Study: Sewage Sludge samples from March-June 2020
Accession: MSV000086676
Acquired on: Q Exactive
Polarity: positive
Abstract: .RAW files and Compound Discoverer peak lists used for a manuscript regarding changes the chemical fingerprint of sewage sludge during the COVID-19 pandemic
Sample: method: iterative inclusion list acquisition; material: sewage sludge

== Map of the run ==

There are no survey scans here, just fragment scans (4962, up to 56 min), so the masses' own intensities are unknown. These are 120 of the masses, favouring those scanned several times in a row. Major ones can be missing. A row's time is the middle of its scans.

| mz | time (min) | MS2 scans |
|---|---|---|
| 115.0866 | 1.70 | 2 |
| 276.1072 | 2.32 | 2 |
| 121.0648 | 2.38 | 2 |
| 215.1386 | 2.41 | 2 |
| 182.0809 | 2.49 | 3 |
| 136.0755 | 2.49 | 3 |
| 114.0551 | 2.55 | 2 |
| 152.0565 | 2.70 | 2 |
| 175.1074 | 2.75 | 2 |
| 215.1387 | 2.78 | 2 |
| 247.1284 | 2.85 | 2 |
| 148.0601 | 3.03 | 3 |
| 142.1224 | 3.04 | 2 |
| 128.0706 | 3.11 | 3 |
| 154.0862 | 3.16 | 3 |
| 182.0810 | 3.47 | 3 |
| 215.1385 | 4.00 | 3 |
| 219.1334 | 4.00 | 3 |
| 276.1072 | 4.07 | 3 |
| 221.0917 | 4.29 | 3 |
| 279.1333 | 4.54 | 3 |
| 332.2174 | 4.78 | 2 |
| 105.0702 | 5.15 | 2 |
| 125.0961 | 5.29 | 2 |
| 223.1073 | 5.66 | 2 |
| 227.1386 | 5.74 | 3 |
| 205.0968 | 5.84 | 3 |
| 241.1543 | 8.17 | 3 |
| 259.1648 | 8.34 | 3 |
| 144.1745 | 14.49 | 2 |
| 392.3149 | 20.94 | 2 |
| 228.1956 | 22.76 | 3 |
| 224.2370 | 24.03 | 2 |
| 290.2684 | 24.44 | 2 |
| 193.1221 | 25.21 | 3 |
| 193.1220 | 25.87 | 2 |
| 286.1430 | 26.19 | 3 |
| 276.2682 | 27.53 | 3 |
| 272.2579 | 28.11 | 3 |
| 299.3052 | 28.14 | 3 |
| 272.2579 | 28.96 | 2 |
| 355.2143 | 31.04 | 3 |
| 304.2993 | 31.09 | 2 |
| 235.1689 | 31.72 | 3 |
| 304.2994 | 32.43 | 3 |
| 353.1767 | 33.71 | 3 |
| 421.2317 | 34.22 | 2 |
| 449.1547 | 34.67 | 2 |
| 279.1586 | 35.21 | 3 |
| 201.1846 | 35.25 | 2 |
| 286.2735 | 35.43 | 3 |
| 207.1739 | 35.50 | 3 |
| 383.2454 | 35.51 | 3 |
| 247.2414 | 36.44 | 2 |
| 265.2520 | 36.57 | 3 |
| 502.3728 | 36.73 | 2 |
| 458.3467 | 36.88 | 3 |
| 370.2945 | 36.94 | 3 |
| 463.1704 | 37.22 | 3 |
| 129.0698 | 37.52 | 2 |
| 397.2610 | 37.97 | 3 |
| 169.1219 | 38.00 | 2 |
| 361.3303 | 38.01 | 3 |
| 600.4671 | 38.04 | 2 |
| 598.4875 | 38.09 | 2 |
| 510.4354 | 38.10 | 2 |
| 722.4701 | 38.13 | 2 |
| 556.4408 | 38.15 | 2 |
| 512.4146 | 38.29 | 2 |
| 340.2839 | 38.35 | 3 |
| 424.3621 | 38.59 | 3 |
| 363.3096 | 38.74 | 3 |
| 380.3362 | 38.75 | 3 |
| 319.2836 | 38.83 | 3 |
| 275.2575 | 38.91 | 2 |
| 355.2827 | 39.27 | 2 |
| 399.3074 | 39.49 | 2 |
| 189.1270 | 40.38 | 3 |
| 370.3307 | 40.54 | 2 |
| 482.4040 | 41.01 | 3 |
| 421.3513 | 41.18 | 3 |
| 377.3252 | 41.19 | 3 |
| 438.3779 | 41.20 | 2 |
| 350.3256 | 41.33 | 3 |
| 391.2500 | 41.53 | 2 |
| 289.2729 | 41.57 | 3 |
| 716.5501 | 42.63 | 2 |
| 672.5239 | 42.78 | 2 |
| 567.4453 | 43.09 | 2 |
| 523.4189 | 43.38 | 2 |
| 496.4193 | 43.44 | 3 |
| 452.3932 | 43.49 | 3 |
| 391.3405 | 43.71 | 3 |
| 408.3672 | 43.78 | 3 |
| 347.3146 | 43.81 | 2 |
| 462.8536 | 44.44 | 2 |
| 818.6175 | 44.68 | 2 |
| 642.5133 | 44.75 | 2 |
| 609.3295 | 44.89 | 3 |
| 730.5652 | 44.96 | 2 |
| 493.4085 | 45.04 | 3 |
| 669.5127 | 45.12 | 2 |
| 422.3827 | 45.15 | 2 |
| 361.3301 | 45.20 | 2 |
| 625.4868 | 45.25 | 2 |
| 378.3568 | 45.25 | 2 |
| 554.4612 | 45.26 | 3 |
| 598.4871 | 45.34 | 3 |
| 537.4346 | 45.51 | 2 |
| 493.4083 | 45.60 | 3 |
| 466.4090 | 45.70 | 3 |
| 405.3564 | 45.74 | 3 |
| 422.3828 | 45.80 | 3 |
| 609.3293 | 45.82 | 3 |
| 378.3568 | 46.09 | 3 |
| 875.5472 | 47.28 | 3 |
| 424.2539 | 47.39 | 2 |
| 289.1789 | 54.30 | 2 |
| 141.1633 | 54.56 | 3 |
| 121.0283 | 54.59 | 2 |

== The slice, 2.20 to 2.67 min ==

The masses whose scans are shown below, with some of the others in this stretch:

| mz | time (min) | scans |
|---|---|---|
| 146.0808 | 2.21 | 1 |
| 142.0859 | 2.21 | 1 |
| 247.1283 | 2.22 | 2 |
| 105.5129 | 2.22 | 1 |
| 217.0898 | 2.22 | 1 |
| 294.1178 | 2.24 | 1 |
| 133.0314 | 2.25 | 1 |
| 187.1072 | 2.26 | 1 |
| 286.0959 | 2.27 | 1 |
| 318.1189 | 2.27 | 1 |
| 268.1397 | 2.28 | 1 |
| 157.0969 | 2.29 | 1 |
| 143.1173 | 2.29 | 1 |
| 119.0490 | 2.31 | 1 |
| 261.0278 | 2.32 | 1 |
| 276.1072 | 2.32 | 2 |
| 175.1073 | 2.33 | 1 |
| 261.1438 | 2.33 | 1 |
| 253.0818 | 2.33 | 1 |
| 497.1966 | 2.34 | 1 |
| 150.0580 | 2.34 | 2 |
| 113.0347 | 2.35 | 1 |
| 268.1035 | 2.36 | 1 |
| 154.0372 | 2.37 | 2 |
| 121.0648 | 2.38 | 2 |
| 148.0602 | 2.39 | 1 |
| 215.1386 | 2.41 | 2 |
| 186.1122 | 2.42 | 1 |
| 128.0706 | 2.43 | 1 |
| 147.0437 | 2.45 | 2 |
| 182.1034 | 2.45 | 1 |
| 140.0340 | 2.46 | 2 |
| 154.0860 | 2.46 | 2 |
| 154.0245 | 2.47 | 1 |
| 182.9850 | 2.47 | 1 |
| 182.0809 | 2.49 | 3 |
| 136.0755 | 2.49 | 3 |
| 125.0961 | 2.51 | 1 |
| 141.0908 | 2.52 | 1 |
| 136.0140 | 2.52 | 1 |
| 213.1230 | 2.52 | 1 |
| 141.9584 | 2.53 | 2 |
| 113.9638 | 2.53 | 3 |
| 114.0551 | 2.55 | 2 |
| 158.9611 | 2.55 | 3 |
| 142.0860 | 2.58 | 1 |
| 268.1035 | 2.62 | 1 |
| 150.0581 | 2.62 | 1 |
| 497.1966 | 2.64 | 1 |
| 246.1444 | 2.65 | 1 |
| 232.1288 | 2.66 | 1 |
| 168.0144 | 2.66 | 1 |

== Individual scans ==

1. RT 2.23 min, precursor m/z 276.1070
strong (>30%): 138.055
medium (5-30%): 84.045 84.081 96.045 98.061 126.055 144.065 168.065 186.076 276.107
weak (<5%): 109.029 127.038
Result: [M+H-H2O]+ of C11H19NO8; probably N-Acetylmuramic Acid, CC(=O)NC1C(O)OC(CO)C(O)C1OC(C)C(=O)O or a near isomer. Confidence 0.81.
Annotated peaks:
- 84.045 = C4H6NO+
- 84.081 = C5H10N+
- 96.045 = C5H6NO+
- 98.061 = C5H8NO+
- 109.029 = C6H5O2+
- 126.055 = C6H8NO2+
- 138.055 = C7H8NO2+
- 144.065 = C6H10NO3+
- 168.065 = C8H10NO3+
- 186.076 = C8H12NO4+ loss of C3H6O3
- 276.107 = C11H18NO7+ (precursor)
Possible structures (probability):
- 46% N-Acetylmuramic Acid, CC(=O)NC1C(O)OC(CO)C(O)C1OC(C)C(=O)O as [M+H-H2O]+
- 13% CC(O)=NC1C2OCC(O2)C(O)C1OC(C)C(=O)O as [M+H]+
- 41% none of these

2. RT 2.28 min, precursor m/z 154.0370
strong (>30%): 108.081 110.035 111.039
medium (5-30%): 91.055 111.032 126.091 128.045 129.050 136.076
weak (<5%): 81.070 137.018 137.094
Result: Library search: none. No formula scored well. Losses from the precursor: HNCO to 111.032. Low-mass fragments fit 110.035 C4H4N3O+.

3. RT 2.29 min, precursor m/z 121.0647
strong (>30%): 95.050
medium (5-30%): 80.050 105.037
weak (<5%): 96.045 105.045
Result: The ion is C8H9O+. Confidence 1.00.
Annotated peaks:
- 95.050 = C6H7O+ loss of C2H2

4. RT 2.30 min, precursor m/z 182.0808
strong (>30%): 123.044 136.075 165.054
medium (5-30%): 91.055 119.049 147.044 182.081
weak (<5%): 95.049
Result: The ion is C9H12NO3+. Confidence 1.00. Class: Carboxylic acids and derivatives.
Annotated peaks:
- 91.055 = C7H7+ loss of C2H5NO3
- 119.049 = C8H7O+ loss of CH5NO2
- 123.044 = C7H7O2+ loss of C2H5NO
- 136.075 = C8H10NO+ loss of CH2O2
- 147.044 = C9H7O2+ loss of H2O + NH3
- 165.054 = C9H9O3+ loss of NH3
- 182.081 = C9H12NO3+ (precursor)

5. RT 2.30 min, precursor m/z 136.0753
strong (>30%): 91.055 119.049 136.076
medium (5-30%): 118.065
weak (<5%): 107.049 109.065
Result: The ion is C8H10NO+. May be an in-source fragment. Confidence 1.00.
Annotated peaks:
- 91.055 = C7H7+ loss of CH3NO
- 118.065 = C8H8N+ loss of H2O
- 119.049 = C8H7O+ loss of NH3
- 136.076 = C8H10NO+ (precursor)

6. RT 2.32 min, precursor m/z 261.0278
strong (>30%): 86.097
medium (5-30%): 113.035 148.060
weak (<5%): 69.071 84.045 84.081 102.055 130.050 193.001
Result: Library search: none. No formula scored well. Low-mass fragments fit 113.035 C4H5N2O2+.

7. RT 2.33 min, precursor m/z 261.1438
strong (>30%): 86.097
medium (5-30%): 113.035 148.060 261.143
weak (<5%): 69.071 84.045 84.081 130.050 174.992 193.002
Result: [M+H]+ of C11H20N2O5; probably Leu-Glu, CC(C)CC(N)C(=O)NC(CCC(=O)O)C(=O)O or a near isomer. Confidence 0.87.
Annotated peaks:
- 69.071 = C5H9+
- 86.097 = C5H12N+
- 113.035 = C4H5N2O2+
- 130.050 = C5H8NO3+
- 148.060 = C5H10NO4+
- 261.143 = C11H21N2O5+ (precursor)

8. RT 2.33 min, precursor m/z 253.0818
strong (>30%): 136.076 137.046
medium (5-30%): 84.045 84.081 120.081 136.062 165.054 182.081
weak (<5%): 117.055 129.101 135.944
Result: Best ion formula, uncertain: C11H13N2O5+. Confidence 0.58.
Annotated peaks:
- 84.045 = C4H6NO+
- 84.081 = C5H10N+
- 117.055 = C5H9O3+
- 120.081 = C8H10N+
- 136.076 = C8H10NO+
- 137.046 = C4H9O5+
- 182.081 = C9H12NO3+ loss of C2HNO2
Possible structures for C11H12N2O5 [M+H]+ (probability):
- 12% NC(=O)C(=O)NC(Cc1ccc(O)cc1)C(=O)O (in silico)
- 88% none of these

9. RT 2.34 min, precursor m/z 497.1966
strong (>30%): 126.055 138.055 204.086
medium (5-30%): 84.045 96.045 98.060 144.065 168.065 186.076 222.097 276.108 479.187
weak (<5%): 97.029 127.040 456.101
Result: [M+H]+ of C19H32N2O13; probably (NAG)(NAM)-None, CC(=O)NC1C(OC2C(CO)OC(O)C(NC(C)=O)C2OC(C)C(=O)O)OC(CO)C(O)C1O or a near isomer. Confidence 0.77. Class: Organooxygen compounds.
Annotated peaks:
- 84.045 = C4H6NO+
- 96.045 = C5H6NO+
- 98.060 = C5H8NO+
- 126.055 = C6H8NO2+
- 138.055 = C7H8NO2+
- 144.065 = C6H10NO3+
- 168.065 = C8H10NO3+
- 186.076 = C8H12NO4+
- 204.086 = C8H14NO5+
- 222.097 = C8H16NO6+
- 276.108 = C11H18NO7+
Possible structures for C19H32N2O13 [M+H]+ (probability):
- 24% (NAG)(NAM)-None, CC(=O)NC1C(OC2C(CO)OC(O)C(NC(C)=O)C2OC(C)C(=O)O)OC(CO)C(O)C1O
- 15% beta-MurNAc-(1->4)-GlcpNAc, CC(=O)NC1C(O)OC(CO)C(OC2OC(CO)C(O)C(OC(C)C(=O)O)C2NC(C)=O)C1O
- 61% none of these

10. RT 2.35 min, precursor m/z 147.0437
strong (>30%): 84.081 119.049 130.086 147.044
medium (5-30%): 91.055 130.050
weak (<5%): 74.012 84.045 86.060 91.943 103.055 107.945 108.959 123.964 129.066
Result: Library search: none. No formula scored well. Losses from the precursor: CO to 119.049. Low-mass fragments fit 91.055 C7H7+, 84.081 C5H10N+.

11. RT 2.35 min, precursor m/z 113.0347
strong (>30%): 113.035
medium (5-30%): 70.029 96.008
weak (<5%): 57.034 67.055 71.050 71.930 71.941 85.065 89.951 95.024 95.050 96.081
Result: [M+H]+ of C4H4N2O2; best candidate, uncertain: Uracil, O=c1cc[nH]c(=O)[nH]1. Confidence 0.61.
Annotated peaks:
- 70.029 = C3H4NO+ loss of HNCO
- 95.024 = C4H3N2O+ loss of H2O
- 96.008 = C4H2NO2+ loss of NH3
- 113.035 = C4H5N2O2+ (precursor)
Possible structures for C4H4N2O2 [M+H]+ (probability):
- 61% Uracil, O=c1cc[nH]c(=O)[nH]1
- 39% none of these

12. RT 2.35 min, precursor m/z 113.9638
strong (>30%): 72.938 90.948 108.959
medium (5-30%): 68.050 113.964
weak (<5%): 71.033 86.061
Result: Reads as iron adduct ion (FeC2H4NO+). Confidence 0.97.

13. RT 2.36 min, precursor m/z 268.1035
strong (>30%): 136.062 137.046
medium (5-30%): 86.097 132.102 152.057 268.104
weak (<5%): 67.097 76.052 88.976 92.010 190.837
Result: [M+H]+ of C10H13N5O4, probably Adenosine, Nc1ncnc2c1ncn2C1OC(CO)C(O)C1O. Confidence 0.79.
Annotated peaks:
- 136.062 = C5H6N5+ protonated adenine
- 137.046 = C5H5N4O+
- 152.057 = C5H6N5O+
- 268.104 = C10H14N5O4+ (precursor)
Possible structures for C10H13N5O4 [M+H]+ (probability):
- 79% Adenosine, Nc1ncnc2c1ncn2C1OC(CO)C(O)C1O
- 21% none of these

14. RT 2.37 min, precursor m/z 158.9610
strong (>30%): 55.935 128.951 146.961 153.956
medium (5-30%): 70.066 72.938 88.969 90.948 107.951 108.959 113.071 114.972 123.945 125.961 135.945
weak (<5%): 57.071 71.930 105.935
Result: Likely inorganic or metal-containing ion. Confidence 0.80.

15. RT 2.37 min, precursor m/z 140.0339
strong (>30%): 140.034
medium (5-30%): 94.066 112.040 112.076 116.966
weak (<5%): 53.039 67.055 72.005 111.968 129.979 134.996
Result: Best ion formula, uncertain: C6H6NO3+. This spectrum alone may not be enough to confirm it.

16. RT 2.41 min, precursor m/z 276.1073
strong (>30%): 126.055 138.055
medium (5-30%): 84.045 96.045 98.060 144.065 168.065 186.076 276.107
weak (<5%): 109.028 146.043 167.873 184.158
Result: [M+H-H2O]+ of C11H19NO8; probably N-Acetylmuramic Acid, CC(=O)NC1C(O)OC(CO)C(O)C1OC(C)C(=O)O or a near isomer. Confidence 0.82. Class: Organooxygen compounds.
Annotated peaks:
- 84.045 = C4H6NO+
- 96.045 = C5H6NO+
- 98.060 = C5H8NO+
- 109.028 = C6H5O2+
- 126.055 = C6H8NO2+
- 138.055 = C7H8NO2+
- 144.065 = C6H10NO3+
- 168.065 = C8H10NO3+
- 186.076 = C8H12NO4+ loss of C3H6O3
- 276.107 = C11H18NO7+ (precursor)
Possible structures (probability):
- 46% N-Acetylmuramic Acid, CC(=O)NC1C(O)OC(CO)C(O)C1OC(C)C(=O)O as [M+H-H2O]+
- 13% CC(O)=NC1C2OCC(O2)C(O)C1OC(C)C(=O)O as [M+H]+
- 41% none of these

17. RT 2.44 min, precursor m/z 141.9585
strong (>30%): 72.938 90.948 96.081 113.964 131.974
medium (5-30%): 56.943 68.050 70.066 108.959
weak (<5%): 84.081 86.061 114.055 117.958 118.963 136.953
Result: Likely inorganic or metal-containing ion. Confidence 0.80.

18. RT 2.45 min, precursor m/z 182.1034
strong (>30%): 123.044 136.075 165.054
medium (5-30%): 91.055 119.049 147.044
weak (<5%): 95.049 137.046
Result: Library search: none. No formula scored well. Low-mass fragments fit 123.044 C7H7O2+.

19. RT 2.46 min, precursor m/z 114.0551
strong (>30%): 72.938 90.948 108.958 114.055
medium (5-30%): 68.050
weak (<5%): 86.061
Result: Best ion formula, uncertain: C5H8NO2+. This scan alone may not settle the call. Some main peaks are unassigned, so the spectrum may be mixed.

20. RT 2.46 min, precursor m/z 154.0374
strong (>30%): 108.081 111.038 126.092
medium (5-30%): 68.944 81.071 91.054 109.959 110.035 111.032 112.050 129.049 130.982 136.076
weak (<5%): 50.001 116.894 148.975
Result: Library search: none. No formula scored well. Low-mass fragments fit 110.035 C4H4N3O+, 91.054 C7H7+.

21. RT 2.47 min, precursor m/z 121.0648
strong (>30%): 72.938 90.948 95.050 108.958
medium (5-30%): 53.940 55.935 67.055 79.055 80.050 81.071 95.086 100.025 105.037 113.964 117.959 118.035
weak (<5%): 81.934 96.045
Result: The ion is C8H9O+. This scan alone may not settle the call. Some main peaks are unassigned, so the spectrum may be mixed.

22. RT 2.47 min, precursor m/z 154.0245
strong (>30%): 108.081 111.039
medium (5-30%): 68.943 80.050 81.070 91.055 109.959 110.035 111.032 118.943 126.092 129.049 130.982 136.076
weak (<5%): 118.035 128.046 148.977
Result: Best ion formula, uncertain: C5H4N3O3+. This spectrum alone may not be enough to confirm it.

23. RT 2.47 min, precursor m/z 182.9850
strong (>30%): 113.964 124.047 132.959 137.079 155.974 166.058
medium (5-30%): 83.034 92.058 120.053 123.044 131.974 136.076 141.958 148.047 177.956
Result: Likely inorganic or metal-containing ion. This scan alone may not settle the call. Confidence 0.78.

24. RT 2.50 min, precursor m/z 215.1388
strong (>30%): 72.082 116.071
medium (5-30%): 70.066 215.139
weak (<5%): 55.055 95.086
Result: [M+H]+ of C10H18N2O3; probably Valylproline, CC(C)C(N)C(=O)N1CCCC1C(=O)O or a near isomer. Confidence 0.77. Class: Carboxylic acids and derivatives.
Annotated peaks:
- 70.066 = C4H8N+
- 72.082 = C4H10N+
- 116.071 = C5H10NO2+ loss of C5H9NO
- 215.139 = C10H19N2O3+ (precursor)

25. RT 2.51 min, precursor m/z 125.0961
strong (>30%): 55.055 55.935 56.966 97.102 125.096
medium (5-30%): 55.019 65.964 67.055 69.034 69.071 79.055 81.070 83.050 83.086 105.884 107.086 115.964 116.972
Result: The ion is C8H13O+. Confidence 0.95.
Annotated peaks:
- 55.019 = C3H3O+ loss of C5H10
- 55.055 = C4H7+ loss of C4H6O
- 67.055 = C5H7+ loss of C3H6O
- 69.034 = C4H5O+ loss of C4H8
- 69.071 = C5H9+ loss of C3H4O
- 79.055 = C6H7+ loss of C2H6O
- 81.070 = C6H9+ loss of C2H4O
- 83.050 = C5H7O+ loss of C3H6
- 83.086 = C6H11+ loss of C2H2O
- 97.102 = C7H13+ loss of CO
- 107.086 = C8H11+ loss of H2O
- 125.096 = C8H13O+ (precursor)

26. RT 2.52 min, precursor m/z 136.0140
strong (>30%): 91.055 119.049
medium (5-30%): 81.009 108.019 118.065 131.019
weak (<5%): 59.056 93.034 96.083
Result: Best ion formula, uncertain: C5H2N3O2+. This ion alone may not settle the call. Some main peaks are unassigned, so the spectrum may be mixed.

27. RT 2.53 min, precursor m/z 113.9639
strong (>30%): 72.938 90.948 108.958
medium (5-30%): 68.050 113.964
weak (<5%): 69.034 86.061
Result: Reads as iron adduct ion (FeC2H4NO+). Confidence 0.97.

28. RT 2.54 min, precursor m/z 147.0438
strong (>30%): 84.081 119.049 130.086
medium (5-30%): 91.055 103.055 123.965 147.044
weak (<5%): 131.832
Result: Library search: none. No formula scored well. Losses from the precursor: CO to 119.049. Low-mass fragments fit 91.055 C7H7+, 84.081 C5H10N+.

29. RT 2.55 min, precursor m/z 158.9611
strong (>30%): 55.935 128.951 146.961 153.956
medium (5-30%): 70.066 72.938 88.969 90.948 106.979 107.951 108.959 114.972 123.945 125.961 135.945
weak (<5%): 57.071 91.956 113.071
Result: Likely inorganic or metal-containing ion. Confidence 0.80.

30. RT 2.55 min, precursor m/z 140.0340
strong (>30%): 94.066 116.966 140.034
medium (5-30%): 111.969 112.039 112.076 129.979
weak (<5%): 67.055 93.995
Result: Best ion formula, uncertain: C6H6NO3+. This spectrum alone may not be enough to confirm it.

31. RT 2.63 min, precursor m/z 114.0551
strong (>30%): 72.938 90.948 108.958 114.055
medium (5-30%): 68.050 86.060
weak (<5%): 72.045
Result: Best ion formula, uncertain: C5H8NO2+. This scan alone may not settle the call. Some main peaks are unassigned, so the spectrum may be mixed.

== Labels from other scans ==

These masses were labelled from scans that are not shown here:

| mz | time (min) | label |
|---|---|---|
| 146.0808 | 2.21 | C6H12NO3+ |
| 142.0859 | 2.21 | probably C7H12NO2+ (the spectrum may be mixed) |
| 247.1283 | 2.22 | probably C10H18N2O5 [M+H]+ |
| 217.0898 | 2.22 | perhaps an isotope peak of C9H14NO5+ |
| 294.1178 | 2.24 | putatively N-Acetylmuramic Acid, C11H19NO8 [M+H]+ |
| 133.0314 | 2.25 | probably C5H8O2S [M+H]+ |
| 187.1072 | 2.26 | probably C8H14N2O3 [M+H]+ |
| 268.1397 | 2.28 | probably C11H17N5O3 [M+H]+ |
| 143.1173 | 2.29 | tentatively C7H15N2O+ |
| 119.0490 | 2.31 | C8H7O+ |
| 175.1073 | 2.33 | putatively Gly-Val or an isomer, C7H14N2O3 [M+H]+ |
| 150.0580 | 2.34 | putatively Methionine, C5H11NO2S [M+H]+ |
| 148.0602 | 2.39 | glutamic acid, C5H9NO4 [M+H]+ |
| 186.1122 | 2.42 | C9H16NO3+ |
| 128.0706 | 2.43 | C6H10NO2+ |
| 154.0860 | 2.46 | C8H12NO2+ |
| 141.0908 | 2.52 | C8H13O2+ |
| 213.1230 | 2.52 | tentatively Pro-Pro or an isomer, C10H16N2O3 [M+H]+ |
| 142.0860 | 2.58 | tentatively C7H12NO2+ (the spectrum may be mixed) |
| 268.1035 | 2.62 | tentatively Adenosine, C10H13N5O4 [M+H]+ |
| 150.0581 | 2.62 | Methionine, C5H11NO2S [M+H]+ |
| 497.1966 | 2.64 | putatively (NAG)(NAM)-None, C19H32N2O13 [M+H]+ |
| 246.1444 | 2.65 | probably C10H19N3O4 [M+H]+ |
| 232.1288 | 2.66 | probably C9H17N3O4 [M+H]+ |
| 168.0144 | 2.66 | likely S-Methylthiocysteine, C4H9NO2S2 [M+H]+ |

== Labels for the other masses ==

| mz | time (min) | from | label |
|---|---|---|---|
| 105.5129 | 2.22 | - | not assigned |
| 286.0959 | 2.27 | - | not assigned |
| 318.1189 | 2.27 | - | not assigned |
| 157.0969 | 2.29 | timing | probably [M+H-H2O]+ of the molecule that gives 175.1073 (putatively Gly-Val or an isomer) |
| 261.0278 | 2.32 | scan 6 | not assigned |
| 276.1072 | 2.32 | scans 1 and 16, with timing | probably [M+H-H2O]+ of the molecule that gives 294.1178 (putatively N-Acetylmuramic Acid) |
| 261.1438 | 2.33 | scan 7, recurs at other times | likely Leu-Glu or an isomer, C11H20N2O5 [M+H]+ (perhaps background, or a peak's tail) |
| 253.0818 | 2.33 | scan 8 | tentatively C11H13N2O5+ |
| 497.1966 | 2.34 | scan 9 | likely (NAG)(NAM)-None or an isomer, C19H32N2O13 [M+H]+ |
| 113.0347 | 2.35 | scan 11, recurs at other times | tentatively Uracil, C4H4N2O2 [M+H]+ (perhaps background, or a peak's tail) |
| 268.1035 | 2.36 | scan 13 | likely Adenosine, C10H13N5O4 [M+H]+ |
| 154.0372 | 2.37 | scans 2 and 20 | not assigned |
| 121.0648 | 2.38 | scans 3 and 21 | C8H9O+ |
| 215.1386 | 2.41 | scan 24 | likely Valylproline or an isomer, C10H18N2O3 [M+H]+ |
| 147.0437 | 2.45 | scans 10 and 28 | not assigned |
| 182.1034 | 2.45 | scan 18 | not assigned |
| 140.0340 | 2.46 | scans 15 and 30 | tentatively C6H6NO3+ |
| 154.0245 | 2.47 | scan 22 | tentatively C5H4N3O3+ |
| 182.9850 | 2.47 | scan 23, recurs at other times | probably an inorganic or metal-containing ion (perhaps background, or a peak's tail) |
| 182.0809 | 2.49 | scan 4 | C9H12NO3+ |
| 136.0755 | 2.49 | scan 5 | C8H10NO+ |
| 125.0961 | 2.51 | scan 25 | C8H13O+ |
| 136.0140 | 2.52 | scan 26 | tentatively C5H2N3O2+ (the spectrum may be mixed) |
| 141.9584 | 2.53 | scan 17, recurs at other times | probably an inorganic or metal-containing ion (perhaps background, or a peak's tail) |
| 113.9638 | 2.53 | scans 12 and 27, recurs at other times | probably an iron adduct ion (perhaps background, or a peak's tail) |
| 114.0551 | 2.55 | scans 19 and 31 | tentatively C5H8NO2+ (the spectrum may be mixed) |
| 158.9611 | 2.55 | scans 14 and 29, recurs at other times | probably an inorganic or metal-containing ion (perhaps background, or a peak's tail) |

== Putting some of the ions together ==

- At 2.24 min, 2 masses probably come from one molecule, putatively N-Acetylmuramic Acid (C11H19NO8): 294.1178 [M+H]+ and 276.1072 [M+H-H2O]+.
- At 2.33 min, 2 masses probably come from one molecule, putatively Gly-Val or an isomer (C7H14N2O3): 175.1073 [M+H]+ and 157.0969 [M+H-H2O]+.